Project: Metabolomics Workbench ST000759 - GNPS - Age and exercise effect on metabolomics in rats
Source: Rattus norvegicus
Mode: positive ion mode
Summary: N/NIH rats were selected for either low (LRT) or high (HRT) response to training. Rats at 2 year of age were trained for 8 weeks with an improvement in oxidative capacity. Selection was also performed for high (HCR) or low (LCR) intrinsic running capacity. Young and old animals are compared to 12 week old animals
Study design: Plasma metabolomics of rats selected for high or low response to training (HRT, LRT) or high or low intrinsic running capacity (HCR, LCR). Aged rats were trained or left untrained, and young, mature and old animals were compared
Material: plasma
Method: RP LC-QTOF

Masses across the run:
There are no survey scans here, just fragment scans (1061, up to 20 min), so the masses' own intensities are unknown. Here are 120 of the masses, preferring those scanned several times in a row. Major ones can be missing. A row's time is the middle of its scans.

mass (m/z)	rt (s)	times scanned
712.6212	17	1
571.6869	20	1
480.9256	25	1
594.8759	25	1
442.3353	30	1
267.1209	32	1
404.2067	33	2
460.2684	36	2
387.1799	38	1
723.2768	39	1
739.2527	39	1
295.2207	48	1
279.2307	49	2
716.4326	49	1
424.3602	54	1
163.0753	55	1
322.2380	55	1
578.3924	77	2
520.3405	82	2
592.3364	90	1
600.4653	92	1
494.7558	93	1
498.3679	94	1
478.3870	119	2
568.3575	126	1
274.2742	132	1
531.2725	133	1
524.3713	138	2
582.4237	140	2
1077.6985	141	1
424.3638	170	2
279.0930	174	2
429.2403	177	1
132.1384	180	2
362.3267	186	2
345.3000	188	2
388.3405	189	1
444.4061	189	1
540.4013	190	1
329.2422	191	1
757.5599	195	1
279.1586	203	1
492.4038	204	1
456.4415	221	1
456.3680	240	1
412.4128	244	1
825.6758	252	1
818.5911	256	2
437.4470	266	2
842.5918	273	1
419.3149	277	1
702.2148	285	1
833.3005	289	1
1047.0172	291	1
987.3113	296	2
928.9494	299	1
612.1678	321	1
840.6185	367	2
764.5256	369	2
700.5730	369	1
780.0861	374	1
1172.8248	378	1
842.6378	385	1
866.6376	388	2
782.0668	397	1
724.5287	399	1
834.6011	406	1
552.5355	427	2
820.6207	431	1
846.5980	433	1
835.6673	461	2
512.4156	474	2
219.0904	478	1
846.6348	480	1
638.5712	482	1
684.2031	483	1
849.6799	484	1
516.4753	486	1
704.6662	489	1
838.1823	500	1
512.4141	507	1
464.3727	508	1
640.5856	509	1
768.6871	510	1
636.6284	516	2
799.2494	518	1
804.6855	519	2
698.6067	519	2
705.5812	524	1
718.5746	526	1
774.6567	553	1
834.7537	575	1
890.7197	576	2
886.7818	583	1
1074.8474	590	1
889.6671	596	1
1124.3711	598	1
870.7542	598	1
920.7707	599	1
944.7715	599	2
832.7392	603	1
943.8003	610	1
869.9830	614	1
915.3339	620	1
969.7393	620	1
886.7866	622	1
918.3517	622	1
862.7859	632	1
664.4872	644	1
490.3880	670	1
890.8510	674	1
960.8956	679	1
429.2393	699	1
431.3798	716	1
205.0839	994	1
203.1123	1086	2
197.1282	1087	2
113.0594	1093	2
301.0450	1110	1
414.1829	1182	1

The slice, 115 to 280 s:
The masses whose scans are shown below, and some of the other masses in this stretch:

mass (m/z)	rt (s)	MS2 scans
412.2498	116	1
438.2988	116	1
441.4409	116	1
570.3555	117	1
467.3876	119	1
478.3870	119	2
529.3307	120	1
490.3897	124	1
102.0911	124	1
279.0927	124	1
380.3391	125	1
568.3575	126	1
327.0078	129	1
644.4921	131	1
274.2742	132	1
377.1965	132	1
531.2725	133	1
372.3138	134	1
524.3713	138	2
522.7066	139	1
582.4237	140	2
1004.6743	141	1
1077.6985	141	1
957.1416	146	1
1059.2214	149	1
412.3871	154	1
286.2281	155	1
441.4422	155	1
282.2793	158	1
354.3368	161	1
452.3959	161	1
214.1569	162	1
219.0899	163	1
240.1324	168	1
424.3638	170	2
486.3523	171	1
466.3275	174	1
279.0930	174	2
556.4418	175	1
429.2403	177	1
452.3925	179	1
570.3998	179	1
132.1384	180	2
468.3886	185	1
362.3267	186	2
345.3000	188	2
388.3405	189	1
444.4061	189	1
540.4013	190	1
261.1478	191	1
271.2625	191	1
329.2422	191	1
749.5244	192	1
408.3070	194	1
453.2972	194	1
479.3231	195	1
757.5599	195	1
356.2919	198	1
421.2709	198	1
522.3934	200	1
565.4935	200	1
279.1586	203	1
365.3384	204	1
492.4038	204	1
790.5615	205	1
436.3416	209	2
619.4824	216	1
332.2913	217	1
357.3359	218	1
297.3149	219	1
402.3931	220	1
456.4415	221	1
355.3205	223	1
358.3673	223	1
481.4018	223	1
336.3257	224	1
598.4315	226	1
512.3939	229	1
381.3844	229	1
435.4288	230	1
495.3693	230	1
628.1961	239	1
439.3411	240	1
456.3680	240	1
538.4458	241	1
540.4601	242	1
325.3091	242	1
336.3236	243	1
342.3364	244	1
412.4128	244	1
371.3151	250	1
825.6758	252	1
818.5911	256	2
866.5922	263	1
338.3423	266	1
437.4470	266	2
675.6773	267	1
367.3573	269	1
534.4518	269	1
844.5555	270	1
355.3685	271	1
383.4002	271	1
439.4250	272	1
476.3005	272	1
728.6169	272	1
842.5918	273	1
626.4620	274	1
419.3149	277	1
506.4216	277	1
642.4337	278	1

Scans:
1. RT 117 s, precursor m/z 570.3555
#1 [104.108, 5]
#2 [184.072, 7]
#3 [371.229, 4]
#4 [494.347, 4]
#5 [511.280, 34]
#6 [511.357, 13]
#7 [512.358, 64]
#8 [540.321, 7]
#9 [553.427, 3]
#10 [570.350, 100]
The ion is C28H54NNaO7P+.

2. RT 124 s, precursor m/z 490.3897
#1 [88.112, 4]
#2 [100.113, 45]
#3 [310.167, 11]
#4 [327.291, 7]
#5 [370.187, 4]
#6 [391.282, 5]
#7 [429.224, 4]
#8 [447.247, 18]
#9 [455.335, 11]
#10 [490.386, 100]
Ion formula probably C30H52NO4+.

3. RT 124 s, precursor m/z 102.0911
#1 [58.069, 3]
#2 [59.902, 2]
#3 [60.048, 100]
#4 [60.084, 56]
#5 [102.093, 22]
Ion formula probably C5H12NO+.

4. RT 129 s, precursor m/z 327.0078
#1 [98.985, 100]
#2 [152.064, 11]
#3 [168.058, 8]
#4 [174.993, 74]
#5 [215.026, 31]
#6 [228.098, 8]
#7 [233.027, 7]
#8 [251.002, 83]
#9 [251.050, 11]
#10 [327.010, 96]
Ion C9H19Cl3O4P+, likely [M+H]+ of C9H18Cl3O4P; structure open.

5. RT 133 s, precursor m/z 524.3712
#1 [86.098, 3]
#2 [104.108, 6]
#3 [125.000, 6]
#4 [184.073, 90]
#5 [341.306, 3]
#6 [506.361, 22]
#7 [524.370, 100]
Fragments are those of a lysophosphatidylcholine. Mass fits LPC 18:0, C26H54NO7P, as [M+H]+.

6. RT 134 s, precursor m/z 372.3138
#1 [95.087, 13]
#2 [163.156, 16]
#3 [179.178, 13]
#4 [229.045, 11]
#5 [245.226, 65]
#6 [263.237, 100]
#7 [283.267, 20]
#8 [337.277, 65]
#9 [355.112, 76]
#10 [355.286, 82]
Losses from the precursor: NH3 to 355.286, H2O + NH3 to 337.277. No confident formula. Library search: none.

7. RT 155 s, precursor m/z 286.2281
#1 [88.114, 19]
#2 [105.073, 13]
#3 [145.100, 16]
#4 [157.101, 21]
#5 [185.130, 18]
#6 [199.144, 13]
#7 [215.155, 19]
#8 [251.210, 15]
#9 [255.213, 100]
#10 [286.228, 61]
By mass alone: 157.101 C12H13+. No confident formula. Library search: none.

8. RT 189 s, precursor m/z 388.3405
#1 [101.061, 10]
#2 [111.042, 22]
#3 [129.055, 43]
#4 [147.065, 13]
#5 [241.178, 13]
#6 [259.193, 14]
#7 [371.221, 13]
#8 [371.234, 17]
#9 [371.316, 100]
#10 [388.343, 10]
Losses from the precursor: NH3 to 371.316. Tentative formulas, best first: C22H46NO4+, score 0.68. The first would be C22H42O4 as [M+NH4]+. Under C22H46NO4+: assigned ions: 371.316 C22H43O4+, 147.065 C6H11O4+, 129.055 C6H9O3+, 101.061 C5H9O2+. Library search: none.

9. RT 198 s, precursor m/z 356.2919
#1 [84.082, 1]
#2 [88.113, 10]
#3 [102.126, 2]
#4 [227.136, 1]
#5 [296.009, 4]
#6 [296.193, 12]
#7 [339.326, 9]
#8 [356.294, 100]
The ion is C22H39NNaO+. Another ion of the same compound would help confirm this.

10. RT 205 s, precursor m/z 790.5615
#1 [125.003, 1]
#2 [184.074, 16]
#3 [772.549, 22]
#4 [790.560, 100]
Losses from the precursor: H2O to 772.549. Fragment formulas: 772.549 C42H79NO9P+, 184.074 C5H15NO4P+. Probably PC 34:2;O2, C42H80NO10P, as [M+H]+.

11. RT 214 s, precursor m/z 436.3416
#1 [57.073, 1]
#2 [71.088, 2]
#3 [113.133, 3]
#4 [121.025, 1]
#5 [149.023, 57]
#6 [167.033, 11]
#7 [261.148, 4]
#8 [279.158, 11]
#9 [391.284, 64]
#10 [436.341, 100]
Ion C26H46NO4+, likely [M+NH4]+ of C26H42O4; structure open. Likely class: Benzene and substituted derivatives.

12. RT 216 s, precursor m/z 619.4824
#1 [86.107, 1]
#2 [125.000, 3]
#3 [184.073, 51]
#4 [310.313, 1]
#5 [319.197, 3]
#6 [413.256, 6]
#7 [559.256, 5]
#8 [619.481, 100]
Fragments: 184.073 C5H15NO4P+, 125.000 C2H6O4P+. Fragments are those of a sphingomyelin. Mass fits SM 28:1;O2, C33H67N2O6P, as [M+H]+. Only the total of carbons and double bonds is known.

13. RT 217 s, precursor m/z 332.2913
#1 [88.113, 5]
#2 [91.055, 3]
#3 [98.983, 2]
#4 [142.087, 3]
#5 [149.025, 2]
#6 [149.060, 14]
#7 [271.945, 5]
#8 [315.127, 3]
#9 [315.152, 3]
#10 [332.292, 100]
Ion formula probably C20H39NNaO+. Another ion of the same compound would help confirm this.

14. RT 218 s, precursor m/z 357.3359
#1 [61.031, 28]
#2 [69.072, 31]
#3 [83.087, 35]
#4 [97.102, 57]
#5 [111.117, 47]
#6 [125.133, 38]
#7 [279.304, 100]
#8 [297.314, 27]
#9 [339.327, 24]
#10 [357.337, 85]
Losses from the precursor: H2O to 339.327, C2H4O2 to 297.314. Ion C22H45O3+, likely [M+H]+ of C22H44O3; structure open.
Ranked candidates for C22H44O3 [M+H]+: 8% 2-hydroxyicosyl acetate, CCCCCCCCCCCCCCCCCCC(O)COC(C)=O; 5% [(7R,11R)-3-hydroxy-3,7,11,15-tetramethylhexadecyl] acetate, CC(=O)OCCC(C)(O)CCCC(C)CCCC(C)CCCC(C)C; 4% 20-hydroxyicosyl acetate, CC(=O)OCCCCCCCCCCCCCCCCCCCCO; 83% other

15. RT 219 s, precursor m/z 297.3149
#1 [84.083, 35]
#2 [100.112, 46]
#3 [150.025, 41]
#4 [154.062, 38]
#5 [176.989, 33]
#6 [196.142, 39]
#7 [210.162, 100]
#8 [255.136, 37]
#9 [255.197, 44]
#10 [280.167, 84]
No confident formula. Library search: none.

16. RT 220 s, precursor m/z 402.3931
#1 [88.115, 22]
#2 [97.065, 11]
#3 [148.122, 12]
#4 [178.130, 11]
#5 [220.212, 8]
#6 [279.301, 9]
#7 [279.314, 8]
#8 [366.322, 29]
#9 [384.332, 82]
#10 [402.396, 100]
No confident formula. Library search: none.

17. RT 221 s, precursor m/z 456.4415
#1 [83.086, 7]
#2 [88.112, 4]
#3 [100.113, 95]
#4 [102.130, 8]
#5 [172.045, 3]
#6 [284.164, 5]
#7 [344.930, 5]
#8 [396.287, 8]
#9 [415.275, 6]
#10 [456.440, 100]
Tentative formulas, best first: C28H58NO3+, score 0.53. The first would be C28H57NO3 as [M+H]+. Under C28H58NO3+: assigned product ions: 100.113 C6H14N+, 88.112 C5H14N+, 83.086 C6H11+. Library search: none.

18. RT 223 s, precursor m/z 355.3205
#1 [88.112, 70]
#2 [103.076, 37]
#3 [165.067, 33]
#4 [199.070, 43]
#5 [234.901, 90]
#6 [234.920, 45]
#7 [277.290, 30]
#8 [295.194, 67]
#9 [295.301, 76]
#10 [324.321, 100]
Losses from the precursor: C2H4O2 to 295.301. Assigned product ions: 295.301 C20H39O+, 103.076 C5H11O2+. Ion formula probably C22H43O3+.

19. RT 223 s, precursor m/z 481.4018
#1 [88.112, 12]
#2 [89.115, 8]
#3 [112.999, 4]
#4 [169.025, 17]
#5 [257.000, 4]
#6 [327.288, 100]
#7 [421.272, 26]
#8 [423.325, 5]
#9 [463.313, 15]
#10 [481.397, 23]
By mass alone: 88.112 C5H14N+. Tentative formulas, best first: C28H53N2O4+, score 0.12. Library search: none.

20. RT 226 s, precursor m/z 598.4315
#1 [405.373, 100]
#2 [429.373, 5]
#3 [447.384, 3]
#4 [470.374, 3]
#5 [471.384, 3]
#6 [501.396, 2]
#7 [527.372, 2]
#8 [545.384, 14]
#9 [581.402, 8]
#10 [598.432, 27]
Fragment formulas: 581.402 C33H57O8+, 545.384 C33H53O6+, 405.373 C27H49O2+. Ion C33H60NO8+, likely [M+NH4]+ of C33H56O8; structure open.
Ranked candidates for C33H56O8 [M+NH4]+: 21% CCCCCCCCCCCCCCCCCCCCCc1cc(O)cc(OC2OC(C(=O)O)C(O)C(O)C2O)c1 (in silico); 79% other

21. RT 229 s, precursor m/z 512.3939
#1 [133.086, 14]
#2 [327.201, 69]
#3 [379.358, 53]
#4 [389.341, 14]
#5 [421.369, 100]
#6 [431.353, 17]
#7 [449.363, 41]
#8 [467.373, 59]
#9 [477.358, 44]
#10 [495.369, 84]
Losses from the precursor: NH3 to 495.369, H2O + NH3 to 477.358, CH3NO to 467.373. Fragments: 495.369 C29H51O6+, 477.358 C29H49O5+, 467.373 C28H51O5+, 449.363 C28H49O4+, 421.369 C27H49O3+, 379.358 C25H47O2+. Ion C29H54NO6+, likely [M+NH4]+ of C29H50O6; structure open.

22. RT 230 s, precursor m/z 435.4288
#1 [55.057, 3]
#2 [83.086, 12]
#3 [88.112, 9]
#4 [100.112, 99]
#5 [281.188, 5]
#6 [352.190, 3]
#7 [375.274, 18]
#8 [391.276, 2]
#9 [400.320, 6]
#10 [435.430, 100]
Ion formula probably C28H55N2O+. This scan alone may not settle the call.

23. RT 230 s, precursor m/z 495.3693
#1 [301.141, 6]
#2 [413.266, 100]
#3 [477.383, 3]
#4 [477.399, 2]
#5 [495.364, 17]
Elutes with scan 21, and together they fit one molecule, C29H50O6, as [M+NH4]+ there and [M+H]+ here. The ion is then C29H51O6+.

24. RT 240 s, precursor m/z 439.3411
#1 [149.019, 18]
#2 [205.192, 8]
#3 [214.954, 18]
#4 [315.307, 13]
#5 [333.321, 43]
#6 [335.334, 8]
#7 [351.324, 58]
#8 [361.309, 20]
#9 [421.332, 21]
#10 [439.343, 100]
Losses from the precursor: H2O to 421.332. Ion formula probably C26H47O5+. This scan alone may not settle the call.

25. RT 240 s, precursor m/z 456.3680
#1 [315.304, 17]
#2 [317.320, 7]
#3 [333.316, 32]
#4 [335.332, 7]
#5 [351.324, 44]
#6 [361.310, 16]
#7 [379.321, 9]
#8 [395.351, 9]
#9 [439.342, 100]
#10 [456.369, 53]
Ion C26H50NO5+, likely [M+NH4]+ of C26H46O5; structure open. Likely class: Fatty Acyls.
Ranked candidates for C26H46O5 [M+NH4]+: 46% CCCCCCCCCCCCCCCCCC=C1CC(CO)(COC(C)=O)OC1=O; 54% other

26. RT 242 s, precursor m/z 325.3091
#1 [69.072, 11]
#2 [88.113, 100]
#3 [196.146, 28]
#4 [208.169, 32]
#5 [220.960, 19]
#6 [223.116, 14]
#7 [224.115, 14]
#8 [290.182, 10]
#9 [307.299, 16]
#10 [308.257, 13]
Losses from the precursor: H2O to 307.299. Ion formula probably C21H41O2+. This scan alone may not settle the call.

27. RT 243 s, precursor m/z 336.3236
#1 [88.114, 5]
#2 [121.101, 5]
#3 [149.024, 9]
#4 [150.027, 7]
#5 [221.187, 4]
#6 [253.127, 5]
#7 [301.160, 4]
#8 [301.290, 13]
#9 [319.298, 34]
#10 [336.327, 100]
Losses from the precursor: NH3 to 319.298. By mass alone: 121.101 C9H13+. No confident formula. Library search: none.

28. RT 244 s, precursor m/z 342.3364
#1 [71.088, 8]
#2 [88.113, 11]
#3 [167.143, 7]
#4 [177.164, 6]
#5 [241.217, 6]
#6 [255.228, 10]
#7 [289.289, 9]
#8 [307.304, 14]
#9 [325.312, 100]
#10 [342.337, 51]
The ion is C21H44NO2+. This scan alone may not settle the call.
Ranked candidates for C21H40O2 [M+NH4]+: 18% 10-[(1R,2S)-2-octylcyclopropyl]decanoic acid, CCCCCCCCC1CC1CCCCCCCCCC(=O)O; 4% 8-[(1S,2R)-2-decylcyclopropyl]octanoic acid, CCCCCCCCCCC1CC1CCCCCCCC(=O)O; 3% CCCCCCC1CC1CCCCCCCCCCCC(=O)O (in silico); 75% other

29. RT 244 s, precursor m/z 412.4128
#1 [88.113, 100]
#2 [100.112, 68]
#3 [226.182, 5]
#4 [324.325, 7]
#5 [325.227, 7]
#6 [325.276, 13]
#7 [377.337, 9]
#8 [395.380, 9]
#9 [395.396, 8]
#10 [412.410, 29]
Ion formula probably C26H54NO2+. This scan alone may not settle the call.

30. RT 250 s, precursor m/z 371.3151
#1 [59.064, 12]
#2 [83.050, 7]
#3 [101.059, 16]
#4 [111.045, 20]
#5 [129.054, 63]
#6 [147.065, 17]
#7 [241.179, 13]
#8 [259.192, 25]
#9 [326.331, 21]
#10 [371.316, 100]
The ion is C22H43O4+. This scan alone may not settle the call.

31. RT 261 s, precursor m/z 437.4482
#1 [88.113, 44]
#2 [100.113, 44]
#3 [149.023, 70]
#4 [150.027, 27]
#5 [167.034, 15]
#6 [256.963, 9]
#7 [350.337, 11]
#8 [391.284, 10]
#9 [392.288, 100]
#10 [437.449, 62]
The ion is C28H57N2O+. This scan alone may not settle the call.

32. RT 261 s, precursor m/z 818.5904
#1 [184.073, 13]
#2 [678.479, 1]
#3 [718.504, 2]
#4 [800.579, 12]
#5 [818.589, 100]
Losses from the precursor: H2O to 800.579. Assigned product ions: 800.579 C44H83NO9P+, 718.504 C38H73NO9P+, 184.073 C5H15NO4P+. Ion C44H85NO10P+, likely [M+H]+ of C44H84NO10P; structure open. Likely class: Glycerophospholipids.

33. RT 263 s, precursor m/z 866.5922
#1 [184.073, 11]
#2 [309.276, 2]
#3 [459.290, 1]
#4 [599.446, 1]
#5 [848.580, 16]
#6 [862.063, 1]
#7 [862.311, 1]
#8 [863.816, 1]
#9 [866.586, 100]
Losses from the precursor: H2O to 848.580. Assigned ions: 848.580 C48H83NO9P+, 184.073 C5H15NO4P+. Probably PC 40:6;O2, C48H84NO10P, as [M+H]+.

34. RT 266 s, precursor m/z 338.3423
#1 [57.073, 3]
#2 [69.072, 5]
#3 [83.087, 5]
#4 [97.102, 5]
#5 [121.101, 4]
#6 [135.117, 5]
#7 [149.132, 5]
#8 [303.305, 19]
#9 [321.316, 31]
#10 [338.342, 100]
Fragments: 321.316 C22H41O+, 303.305 C22H39+, 135.117 C10H15+. The ion is C22H44NO+. Likely class: Fatty Acyls.

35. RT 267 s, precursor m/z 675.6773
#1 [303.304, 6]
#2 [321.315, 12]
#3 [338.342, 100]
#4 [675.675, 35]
The ion is C44H87N2O2+.

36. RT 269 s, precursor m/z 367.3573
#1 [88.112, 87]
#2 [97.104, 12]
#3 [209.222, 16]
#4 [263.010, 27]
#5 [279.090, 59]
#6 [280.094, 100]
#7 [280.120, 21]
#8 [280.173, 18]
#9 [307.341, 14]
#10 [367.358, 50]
By mass alone: 88.112 C5H14N+. No confident formula. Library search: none.

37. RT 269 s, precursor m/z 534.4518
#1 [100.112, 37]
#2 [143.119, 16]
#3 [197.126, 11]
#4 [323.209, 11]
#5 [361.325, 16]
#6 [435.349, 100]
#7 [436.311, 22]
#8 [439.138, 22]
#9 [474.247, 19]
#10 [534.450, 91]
By mass alone: 100.112 C6H14N+. Tentative formulas, best first: C33H60NO4+, score 0.25. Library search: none.

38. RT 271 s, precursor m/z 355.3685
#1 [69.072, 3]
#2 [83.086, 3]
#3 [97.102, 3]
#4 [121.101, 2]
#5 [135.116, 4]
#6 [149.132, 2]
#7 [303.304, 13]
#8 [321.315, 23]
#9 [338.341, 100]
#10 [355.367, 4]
Ion formula probably C22H47N2O+.

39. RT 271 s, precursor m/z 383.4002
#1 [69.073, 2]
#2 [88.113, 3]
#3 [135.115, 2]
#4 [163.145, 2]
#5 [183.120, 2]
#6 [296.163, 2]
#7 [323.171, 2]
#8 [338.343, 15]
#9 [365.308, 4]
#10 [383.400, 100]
Losses from the precursor: C2H7N to 338.343. Ion formula probably C24H51N2O+. This scan alone may not settle the call.

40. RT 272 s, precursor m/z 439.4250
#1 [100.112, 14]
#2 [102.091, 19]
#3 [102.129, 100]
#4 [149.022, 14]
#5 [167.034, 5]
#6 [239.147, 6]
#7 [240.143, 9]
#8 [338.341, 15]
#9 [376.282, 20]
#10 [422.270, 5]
By mass alone: 102.129 C6H16N+, 100.112 C6H14N+. Tentative formulas, best first: C27H55N2O2+, score 0.23. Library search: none.

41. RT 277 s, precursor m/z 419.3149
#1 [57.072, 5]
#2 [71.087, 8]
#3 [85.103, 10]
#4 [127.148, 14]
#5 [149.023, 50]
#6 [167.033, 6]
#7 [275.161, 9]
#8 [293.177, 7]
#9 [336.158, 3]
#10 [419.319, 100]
Ion C26H43O4+, likely [M+H]+ of C26H42O4; structure open. Likely class: Benzene and substituted derivatives. This scan alone may not settle the call.
Ranked candidates for C26H42O4 [M+H]+: 19% Diisononyl phthalate, CC(C)CCCCCCOC(=O)c1ccccc1C(=O)OCCCCCCC(C)C; 5% bis(4,5-dimethylheptyl) benzene-1,2-dicarboxylate, CCC(C)C(C)CCCOC(=O)c1ccccc1C(=O)OCCCC(C)C(C)CC; 4% Bis(3,5,5-trimethylhexyl) phthalate, CC(CCOC(=O)c1ccccc1C(=O)OCCC(C)CC(C)(C)C)CC(C)(C)C; 72% other

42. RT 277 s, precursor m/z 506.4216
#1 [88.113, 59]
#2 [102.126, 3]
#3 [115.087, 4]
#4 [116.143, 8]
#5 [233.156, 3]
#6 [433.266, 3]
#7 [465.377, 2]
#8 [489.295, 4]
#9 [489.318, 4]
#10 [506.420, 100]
By mass alone: 116.143 C7H18N+, 115.087 C5H11N2O+, 88.113 C5H14N+. No confident formula. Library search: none.

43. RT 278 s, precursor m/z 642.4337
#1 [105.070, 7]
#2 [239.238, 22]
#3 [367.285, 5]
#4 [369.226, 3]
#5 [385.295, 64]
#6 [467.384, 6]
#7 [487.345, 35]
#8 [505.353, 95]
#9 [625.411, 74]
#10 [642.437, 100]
By mass alone: 105.070 C8H9+. No confident formula. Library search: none.

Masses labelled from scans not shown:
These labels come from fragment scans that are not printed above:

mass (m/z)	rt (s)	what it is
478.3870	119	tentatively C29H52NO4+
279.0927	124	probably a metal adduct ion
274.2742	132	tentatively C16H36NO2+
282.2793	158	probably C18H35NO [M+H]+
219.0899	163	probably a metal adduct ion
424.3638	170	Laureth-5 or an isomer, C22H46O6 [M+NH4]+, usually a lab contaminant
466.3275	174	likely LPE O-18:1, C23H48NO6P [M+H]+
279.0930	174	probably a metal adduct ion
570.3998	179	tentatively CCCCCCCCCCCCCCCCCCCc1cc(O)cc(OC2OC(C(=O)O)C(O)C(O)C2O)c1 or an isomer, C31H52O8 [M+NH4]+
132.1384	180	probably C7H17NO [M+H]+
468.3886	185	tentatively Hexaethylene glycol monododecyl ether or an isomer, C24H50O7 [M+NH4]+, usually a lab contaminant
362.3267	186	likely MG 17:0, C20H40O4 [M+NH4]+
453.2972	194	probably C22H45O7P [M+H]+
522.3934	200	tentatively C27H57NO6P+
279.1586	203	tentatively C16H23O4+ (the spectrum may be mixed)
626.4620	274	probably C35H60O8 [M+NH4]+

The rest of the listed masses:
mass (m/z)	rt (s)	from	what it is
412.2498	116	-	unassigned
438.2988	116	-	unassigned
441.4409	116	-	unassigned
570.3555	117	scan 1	probably C28H54NNaO7P+
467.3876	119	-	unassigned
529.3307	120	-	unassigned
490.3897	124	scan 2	tentatively C30H52NO4+
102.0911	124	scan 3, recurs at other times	tentatively C5H12NO+ (perhaps background, or a peak's tail)
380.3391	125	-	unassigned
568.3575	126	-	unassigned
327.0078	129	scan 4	probably C9H18Cl3O4P [M+H]+
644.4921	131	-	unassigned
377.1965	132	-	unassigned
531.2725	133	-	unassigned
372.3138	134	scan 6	unassigned
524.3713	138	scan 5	LPC 18:0, C26H54NO7P [M+H]+
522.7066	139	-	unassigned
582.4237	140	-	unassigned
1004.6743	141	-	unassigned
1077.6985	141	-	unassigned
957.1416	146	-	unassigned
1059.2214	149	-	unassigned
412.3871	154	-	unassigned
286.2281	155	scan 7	unassigned
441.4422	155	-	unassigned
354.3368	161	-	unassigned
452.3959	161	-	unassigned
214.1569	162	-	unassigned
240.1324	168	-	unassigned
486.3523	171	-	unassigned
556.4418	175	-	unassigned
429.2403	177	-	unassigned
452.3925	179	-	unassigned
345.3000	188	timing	probably [M+H]+ of the molecule that gives 362.3267 (likely MG 17:0)
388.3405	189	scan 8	unassigned
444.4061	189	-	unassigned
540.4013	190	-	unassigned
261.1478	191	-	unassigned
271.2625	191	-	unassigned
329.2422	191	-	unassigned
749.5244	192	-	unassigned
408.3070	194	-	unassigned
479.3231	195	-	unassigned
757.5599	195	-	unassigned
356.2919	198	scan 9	probably C22H39NNaO+
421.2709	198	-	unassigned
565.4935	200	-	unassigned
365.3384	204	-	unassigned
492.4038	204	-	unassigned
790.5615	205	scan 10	likely PC 34:2;O2, C42H80NO10P [M+H]+
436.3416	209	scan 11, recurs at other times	probably C26H42O4 [M+NH4]+ (perhaps background, or a peak's tail)
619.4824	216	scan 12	SM 28:1;O2, C33H67N2O6P [M+H]+
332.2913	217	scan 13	tentatively C20H39NNaO+
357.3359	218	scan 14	probably C22H44O3 [M+H]+
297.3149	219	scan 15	unassigned
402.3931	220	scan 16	unassigned
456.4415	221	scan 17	unassigned
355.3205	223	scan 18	tentatively C22H43O3+
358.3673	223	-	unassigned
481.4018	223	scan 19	unassigned
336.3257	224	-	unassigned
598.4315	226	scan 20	probably C33H56O8 [M+NH4]+
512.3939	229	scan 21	probably C29H50O6 [M+NH4]+
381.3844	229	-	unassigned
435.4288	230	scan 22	tentatively C28H55N2O+
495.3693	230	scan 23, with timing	probably [M+H]+ of the molecule that gives 512.3939 (C29H50O6)
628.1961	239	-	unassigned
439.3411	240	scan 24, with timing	probably [M+H]+ of the molecule that gives 456.3680 (C26H46O5)
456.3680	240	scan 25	probably C26H46O5 [M+NH4]+
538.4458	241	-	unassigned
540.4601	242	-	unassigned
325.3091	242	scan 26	tentatively C21H41O2+
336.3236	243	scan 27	unassigned
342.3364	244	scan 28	probably C21H44NO2+
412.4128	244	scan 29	tentatively C26H54NO2+
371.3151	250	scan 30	probably C22H43O4+
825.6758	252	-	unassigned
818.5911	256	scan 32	probably C44H84NO10P [M+H]+
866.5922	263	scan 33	likely PC 40:6;O2, C48H84NO10P [M+H]+
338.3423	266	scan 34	C22H44NO+
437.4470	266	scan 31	probably C28H57N2O+
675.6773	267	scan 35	C44H87N2O2+
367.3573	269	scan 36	unassigned
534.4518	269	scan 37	unassigned
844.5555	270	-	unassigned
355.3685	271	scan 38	tentatively C22H47N2O+
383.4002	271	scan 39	tentatively C24H51N2O+
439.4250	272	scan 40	unassigned
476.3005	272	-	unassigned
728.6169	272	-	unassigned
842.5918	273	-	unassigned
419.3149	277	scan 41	probably C26H42O4 [M+H]+
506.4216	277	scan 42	unassigned
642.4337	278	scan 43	unassigned

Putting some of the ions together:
- At 186 s, 2 masses probably come from one molecule, likely MG 17:0 (C20H40O4): 362.3267 [M+NH4]+ and 345.3000 [M+H]+.
- At 229 s, 2 masses probably come from one molecule, C29H50O6: 512.3939 [M+NH4]+ and 495.3693 [M+H]+.
- At 240 s, 2 masses probably come from one molecule, C26H46O5: 456.3680 [M+NH4]+ and 439.3411 [M+H]+.